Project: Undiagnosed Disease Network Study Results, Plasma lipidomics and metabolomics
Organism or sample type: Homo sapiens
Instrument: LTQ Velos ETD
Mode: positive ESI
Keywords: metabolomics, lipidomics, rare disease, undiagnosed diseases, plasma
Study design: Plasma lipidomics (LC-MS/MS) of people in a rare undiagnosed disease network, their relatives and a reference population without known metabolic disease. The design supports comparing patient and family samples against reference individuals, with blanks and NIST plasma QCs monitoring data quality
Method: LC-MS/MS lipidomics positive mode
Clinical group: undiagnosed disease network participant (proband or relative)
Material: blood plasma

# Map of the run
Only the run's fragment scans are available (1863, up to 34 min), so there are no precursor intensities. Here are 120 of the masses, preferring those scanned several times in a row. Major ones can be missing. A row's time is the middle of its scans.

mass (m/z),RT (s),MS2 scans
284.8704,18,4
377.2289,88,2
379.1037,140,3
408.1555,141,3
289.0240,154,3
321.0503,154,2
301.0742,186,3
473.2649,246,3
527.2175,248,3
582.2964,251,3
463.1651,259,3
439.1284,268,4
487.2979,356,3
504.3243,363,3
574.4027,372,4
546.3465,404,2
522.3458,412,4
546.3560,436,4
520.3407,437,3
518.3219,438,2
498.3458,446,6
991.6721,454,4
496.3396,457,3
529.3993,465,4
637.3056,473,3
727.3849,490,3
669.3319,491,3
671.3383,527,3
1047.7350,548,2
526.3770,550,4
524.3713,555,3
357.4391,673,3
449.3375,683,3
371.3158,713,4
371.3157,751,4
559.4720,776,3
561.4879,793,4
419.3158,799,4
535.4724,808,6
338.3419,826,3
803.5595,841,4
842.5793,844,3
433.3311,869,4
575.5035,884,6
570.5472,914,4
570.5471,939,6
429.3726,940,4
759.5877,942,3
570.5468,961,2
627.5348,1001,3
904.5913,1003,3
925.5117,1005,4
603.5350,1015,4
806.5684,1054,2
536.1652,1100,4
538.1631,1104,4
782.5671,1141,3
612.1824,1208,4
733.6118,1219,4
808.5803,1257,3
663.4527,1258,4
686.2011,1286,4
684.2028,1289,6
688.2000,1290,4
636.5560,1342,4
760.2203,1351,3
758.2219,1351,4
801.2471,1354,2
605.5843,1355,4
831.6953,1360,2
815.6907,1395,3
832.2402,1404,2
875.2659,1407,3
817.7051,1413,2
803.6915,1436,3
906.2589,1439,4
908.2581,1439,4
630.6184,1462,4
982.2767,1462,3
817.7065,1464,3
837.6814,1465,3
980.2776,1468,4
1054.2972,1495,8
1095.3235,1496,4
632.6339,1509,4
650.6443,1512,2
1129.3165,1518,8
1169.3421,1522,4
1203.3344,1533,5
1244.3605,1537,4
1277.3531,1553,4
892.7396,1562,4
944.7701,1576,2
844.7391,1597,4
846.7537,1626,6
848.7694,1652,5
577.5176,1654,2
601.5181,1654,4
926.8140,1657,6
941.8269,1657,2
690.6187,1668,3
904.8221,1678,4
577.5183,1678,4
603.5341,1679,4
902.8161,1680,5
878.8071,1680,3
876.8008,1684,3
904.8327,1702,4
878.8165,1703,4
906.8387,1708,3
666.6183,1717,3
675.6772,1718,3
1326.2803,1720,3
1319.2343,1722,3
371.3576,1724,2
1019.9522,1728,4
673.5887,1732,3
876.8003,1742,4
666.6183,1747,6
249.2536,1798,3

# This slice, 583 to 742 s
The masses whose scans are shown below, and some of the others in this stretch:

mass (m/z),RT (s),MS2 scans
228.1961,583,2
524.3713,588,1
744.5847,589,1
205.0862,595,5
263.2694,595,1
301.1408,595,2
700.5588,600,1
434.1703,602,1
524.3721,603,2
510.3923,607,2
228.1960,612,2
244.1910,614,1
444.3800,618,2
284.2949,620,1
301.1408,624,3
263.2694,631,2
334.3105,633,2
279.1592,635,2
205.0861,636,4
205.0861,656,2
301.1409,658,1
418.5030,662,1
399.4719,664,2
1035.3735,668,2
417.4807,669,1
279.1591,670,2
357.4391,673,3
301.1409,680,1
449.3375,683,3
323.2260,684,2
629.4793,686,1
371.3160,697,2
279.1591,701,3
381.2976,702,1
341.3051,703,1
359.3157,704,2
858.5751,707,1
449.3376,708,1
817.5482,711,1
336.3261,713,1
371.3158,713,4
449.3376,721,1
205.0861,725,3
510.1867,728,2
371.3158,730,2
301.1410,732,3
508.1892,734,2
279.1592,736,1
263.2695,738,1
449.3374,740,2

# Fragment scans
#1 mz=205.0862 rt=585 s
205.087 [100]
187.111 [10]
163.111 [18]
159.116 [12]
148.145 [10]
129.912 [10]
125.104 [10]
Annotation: Ion formula probably C12H13O3+. This scan alone may not settle the call.

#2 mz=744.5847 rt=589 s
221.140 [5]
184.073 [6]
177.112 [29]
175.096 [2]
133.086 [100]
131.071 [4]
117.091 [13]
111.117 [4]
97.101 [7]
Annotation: [M+NH4]+ of C38H78O12; a weak lead is CCCCCCCCCCCCCCCCOCCOCCOCCOCCOCCOCCOCCOCCOCCOCCOCCO or something close to it. Estimated probability 0.52. Class: Organooxygen compounds. This scan alone may not settle the call.
Peak formulas, by exact mass: 97.101 = C7H13+; 111.117 = C8H15+; 117.091 = C6H13O2+; 133.086 = C6H13O3+; 177.112 = C8H17O4+

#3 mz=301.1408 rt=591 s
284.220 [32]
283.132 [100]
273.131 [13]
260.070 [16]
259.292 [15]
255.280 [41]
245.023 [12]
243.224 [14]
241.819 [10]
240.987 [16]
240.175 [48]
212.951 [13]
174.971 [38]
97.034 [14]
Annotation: Ion formula C16H22NaO4+; adduct and structure open. Another ion of the same compound would help confirm this. Some main peaks are unassigned, so the spectrum may be mixed.

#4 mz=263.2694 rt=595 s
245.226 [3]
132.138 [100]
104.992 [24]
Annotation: Ion formula probably C14H35N2O2+. This scan alone may not settle the call. Estimated probability 0.73.
Peak formulas, by exact mass: 132.138 = C7H18NO+

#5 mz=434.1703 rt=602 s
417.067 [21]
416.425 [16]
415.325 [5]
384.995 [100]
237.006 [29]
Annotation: Ion formula probably C22H26F2N3O2S+. This scan alone may not settle the call. Some main peaks are unassigned, so the spectrum may be mixed.

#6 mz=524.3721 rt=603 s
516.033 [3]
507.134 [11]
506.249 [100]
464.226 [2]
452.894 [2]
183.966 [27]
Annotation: Ion formula C26H55NO7P+; adduct and structure open. This scan alone may not settle the call. Some main peaks are unassigned, so the spectrum may be mixed.

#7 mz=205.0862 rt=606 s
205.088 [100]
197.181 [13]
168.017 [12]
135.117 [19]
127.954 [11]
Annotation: Ion formula probably C12H13O3+. This scan alone may not settle the call.

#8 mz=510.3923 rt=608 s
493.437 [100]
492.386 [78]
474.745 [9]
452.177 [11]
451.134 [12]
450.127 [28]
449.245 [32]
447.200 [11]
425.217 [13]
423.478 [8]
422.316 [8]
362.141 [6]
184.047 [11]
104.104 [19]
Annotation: Ion formula probably C26H57NO6P+. Some main peaks are unassigned, so the spectrum may be mixed.

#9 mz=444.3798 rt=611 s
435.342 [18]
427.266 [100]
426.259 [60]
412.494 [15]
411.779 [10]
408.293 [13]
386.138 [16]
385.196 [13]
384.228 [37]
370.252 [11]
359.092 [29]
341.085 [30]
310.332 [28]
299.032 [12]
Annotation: Likely siloxane background ion. This scan alone may not settle the call. Estimated probability 0.93.

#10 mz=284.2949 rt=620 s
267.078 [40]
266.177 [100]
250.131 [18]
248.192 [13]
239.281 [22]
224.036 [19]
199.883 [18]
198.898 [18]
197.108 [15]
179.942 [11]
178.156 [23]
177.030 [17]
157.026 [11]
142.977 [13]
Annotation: Ion formula probably C18H38NO+. Some main peaks are unassigned, so the spectrum may be mixed.

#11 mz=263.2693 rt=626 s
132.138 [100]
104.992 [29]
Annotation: Ion formula probably C14H35N2O2+. This scan alone may not settle the call. Estimated probability 0.73.
Peak formulas, by exact mass: 132.138 = C7H18NO+

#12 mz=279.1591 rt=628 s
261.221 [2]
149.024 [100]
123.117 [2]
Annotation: Likely formula C16H22O4 ([M+H]+, ion C16H23O4+). Estimated probability 0.84. Class: Benzene and substituted derivatives.
Peak formulas, by exact mass: 149.024 = C8H5O3+

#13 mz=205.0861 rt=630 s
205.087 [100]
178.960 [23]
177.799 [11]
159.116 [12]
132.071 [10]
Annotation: Ion formula probably C12H13O3+. This scan alone may not settle the call.

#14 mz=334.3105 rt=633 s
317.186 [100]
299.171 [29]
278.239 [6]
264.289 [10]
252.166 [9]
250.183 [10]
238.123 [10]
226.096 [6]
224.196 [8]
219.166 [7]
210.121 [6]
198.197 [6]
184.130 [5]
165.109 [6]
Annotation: Ion formula C22H40NO+; adduct and structure open. This scan alone may not settle the call. Some main peaks are unassigned, so the spectrum may be mixed.

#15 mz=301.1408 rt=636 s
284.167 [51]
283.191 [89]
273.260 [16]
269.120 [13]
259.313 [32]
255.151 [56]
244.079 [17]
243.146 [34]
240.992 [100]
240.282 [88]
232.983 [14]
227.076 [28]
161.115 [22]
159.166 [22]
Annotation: Ion formula probably C16H22NaO4+. This scan alone may not settle the call. Some main peaks are unassigned, so the spectrum may be mixed.

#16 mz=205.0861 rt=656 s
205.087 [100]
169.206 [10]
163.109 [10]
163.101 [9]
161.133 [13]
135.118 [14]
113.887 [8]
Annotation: Ion formula probably C12H13O3+. This scan alone may not settle the call.

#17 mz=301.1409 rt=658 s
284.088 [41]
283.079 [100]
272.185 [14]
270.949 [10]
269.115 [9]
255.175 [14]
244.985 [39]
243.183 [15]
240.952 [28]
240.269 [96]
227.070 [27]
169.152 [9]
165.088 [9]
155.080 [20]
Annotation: Ion formula probably C16H22NaO4+. Some main peaks are unassigned, so the spectrum may be mixed.

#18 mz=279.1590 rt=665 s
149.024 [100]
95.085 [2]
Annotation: [M+H]+ of C16H22O4; a weak lead is Dibutyl phthalate, CCCCOC(=O)c1ccccc1C(=O)OCCCC or something close to it. Estimated probability 0.52. Class: Benzene and substituted derivatives.
Peak formulas, by exact mass: 149.024 = C8H5O3+

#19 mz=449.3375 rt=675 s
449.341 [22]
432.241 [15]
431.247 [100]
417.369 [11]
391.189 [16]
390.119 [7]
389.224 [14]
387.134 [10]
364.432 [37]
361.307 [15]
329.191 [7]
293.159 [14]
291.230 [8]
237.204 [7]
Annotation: Ion formula probably C26H45N2O4+. This scan alone may not settle the call. Some main peaks are unassigned, so the spectrum may be mixed.

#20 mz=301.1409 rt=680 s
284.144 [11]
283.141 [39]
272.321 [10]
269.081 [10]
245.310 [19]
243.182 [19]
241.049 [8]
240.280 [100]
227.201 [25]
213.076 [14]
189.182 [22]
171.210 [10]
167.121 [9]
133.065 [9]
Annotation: Ion formula probably C16H22NaO4+. This scan alone may not settle the call. Some main peaks are unassigned, so the spectrum may be mixed.

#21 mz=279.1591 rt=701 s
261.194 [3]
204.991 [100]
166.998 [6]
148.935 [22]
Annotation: Ion formula probably C16H23O4+. Some main peaks are unassigned, so the spectrum may be mixed.

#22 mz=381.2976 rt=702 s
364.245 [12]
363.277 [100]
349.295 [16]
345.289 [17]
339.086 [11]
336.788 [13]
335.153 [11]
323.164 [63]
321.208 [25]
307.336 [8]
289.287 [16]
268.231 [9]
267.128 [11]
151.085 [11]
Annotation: Ion formula probably C21H42NaO4+. This scan alone may not settle the call. Some main peaks are unassigned, so the spectrum may be mixed.

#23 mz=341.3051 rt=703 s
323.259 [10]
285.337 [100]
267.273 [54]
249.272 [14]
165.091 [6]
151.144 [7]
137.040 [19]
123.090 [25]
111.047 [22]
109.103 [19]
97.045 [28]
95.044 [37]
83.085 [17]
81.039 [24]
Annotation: Ion formula probably C21H41O3+. This scan alone may not settle the call. Some main peaks are unassigned, so the spectrum may be mixed.

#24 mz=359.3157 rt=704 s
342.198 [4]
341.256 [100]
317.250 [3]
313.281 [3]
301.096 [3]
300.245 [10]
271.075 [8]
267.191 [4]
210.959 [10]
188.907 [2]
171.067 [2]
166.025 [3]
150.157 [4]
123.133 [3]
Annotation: Ion formula probably C21H43O4+. This scan alone may not settle the call. Some main peaks are unassigned, so the spectrum may be mixed.

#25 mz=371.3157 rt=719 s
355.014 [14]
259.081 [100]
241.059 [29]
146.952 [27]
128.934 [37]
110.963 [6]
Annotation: Ion formula C22H43O4+; adduct and structure open. This scan alone may not settle the call. Some main peaks are unassigned, so the spectrum may be mixed.

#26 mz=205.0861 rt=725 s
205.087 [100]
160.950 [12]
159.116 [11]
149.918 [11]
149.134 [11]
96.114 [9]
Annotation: Ion formula probably C12H13O3+. This scan alone may not settle the call.

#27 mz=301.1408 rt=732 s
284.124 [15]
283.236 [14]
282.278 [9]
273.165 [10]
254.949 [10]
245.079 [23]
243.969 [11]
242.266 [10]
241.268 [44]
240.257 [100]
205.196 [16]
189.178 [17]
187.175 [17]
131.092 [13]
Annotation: Ion formula probably C16H22NaO4+. Some main peaks are unassigned, so the spectrum may be mixed.

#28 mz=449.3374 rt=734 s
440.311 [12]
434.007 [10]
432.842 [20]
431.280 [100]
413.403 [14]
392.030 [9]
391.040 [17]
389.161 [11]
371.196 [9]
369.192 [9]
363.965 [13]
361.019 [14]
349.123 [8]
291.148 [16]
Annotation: Ion formula probably C26H45N2O4+. This scan alone may not settle the call. Some main peaks are unassigned, so the spectrum may be mixed.

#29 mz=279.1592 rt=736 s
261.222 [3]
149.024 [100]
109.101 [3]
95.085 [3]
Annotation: [M+H]+ of C16H22O4; a weak lead is Dibutyl phthalate, CCCCOC(=O)c1ccccc1C(=O)OCCCC or something close to it. Estimated probability 0.52.
Peak formulas, by exact mass: 149.024 = C8H5O3+

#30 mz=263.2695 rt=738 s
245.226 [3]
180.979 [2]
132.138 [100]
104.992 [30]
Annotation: Ion formula probably C14H35N2O2+. This scan alone may not settle the call. Estimated probability 0.73.
Peak formulas, by exact mass: 132.138 = C7H18NO+

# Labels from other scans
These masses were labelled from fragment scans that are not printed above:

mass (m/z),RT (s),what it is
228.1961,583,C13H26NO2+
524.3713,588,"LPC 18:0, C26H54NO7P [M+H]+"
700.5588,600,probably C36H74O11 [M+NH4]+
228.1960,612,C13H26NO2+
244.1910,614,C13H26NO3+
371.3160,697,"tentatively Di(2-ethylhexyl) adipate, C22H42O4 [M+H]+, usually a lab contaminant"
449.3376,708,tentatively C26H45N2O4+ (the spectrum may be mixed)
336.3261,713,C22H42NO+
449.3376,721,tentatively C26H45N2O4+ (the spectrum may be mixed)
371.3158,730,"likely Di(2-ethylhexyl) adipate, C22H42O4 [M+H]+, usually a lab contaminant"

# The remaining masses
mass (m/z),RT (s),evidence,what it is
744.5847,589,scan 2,"tentatively CCCCCCCCCCCCCCCCOCCOCCOCCOCCOCCOCCOCCOCCOCCOCCOCCO or an isomer, C38H78O12 [M+NH4]+, usually a lab contaminant"
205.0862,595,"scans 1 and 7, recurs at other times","tentatively C12H13O3+ (perhaps background, or a peak's tail)"
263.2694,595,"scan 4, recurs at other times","tentatively C14H35N2O2+ (perhaps background, or a peak's tail)"
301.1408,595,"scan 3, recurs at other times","probably C16H22NaO4+ (the spectrum may be mixed) (perhaps background, or a peak's tail)"
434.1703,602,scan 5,tentatively C22H26F2N3O2S+ (the spectrum may be mixed)
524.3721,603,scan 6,probably C26H55NO7P+ (the spectrum may be mixed)
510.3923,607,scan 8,tentatively C26H57NO6P+ (the spectrum may be mixed)
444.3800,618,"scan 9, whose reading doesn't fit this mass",unknown
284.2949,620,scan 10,tentatively C18H38NO+ (the spectrum may be mixed)
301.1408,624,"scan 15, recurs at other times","tentatively C16H22NaO4+ (the spectrum may be mixed) (perhaps background, or a peak's tail)"
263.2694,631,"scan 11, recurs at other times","tentatively C14H35N2O2+ (perhaps background, or a peak's tail)"
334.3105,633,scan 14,probably C22H40NO+ (the spectrum may be mixed)
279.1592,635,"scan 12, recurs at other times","probably C16H22O4 [M+H]+ (perhaps background, or a peak's tail)"
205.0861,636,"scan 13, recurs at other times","tentatively C12H13O3+ (perhaps background, or a peak's tail)"
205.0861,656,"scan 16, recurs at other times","tentatively C12H13O3+ (perhaps background, or a peak's tail)"
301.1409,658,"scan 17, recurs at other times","tentatively C16H22NaO4+ (the spectrum may be mixed) (perhaps background, or a peak's tail)"
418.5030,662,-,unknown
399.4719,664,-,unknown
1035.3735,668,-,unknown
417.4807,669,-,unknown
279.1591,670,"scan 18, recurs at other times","tentatively Dibutyl phthalate or an isomer, C16H22O4 [M+H]+, usually a lab contaminant (perhaps background, or a peak's tail)"
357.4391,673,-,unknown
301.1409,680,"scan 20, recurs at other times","tentatively C16H22NaO4+ (the spectrum may be mixed) (perhaps background, or a peak's tail)"
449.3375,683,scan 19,tentatively C26H45N2O4+ (the spectrum may be mixed)
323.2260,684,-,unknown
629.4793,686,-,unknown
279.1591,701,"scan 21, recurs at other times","tentatively C16H23O4+ (the spectrum may be mixed) (perhaps background, or a peak's tail)"
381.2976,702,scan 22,tentatively C21H42NaO4+ (the spectrum may be mixed)
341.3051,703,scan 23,tentatively C21H41O3+ (the spectrum may be mixed)
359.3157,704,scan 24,tentatively C21H43O4+ (the spectrum may be mixed)
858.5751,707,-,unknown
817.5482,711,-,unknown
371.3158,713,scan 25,probably C22H43O4+ (the spectrum may be mixed)
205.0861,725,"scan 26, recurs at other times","tentatively C12H13O3+ (perhaps background, or a peak's tail)"
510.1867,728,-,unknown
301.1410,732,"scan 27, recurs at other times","tentatively C16H22NaO4+ (the spectrum may be mixed) (perhaps background, or a peak's tail)"
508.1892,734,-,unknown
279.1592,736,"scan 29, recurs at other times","tentatively Dibutyl phthalate or an isomer, C16H22O4 [M+H]+, usually a lab contaminant (perhaps background, or a peak's tail)"
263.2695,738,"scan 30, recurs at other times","tentatively C14H35N2O2+ (perhaps background, or a peak's tail)"
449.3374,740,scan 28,tentatively C26H45N2O4+ (the spectrum may be mixed)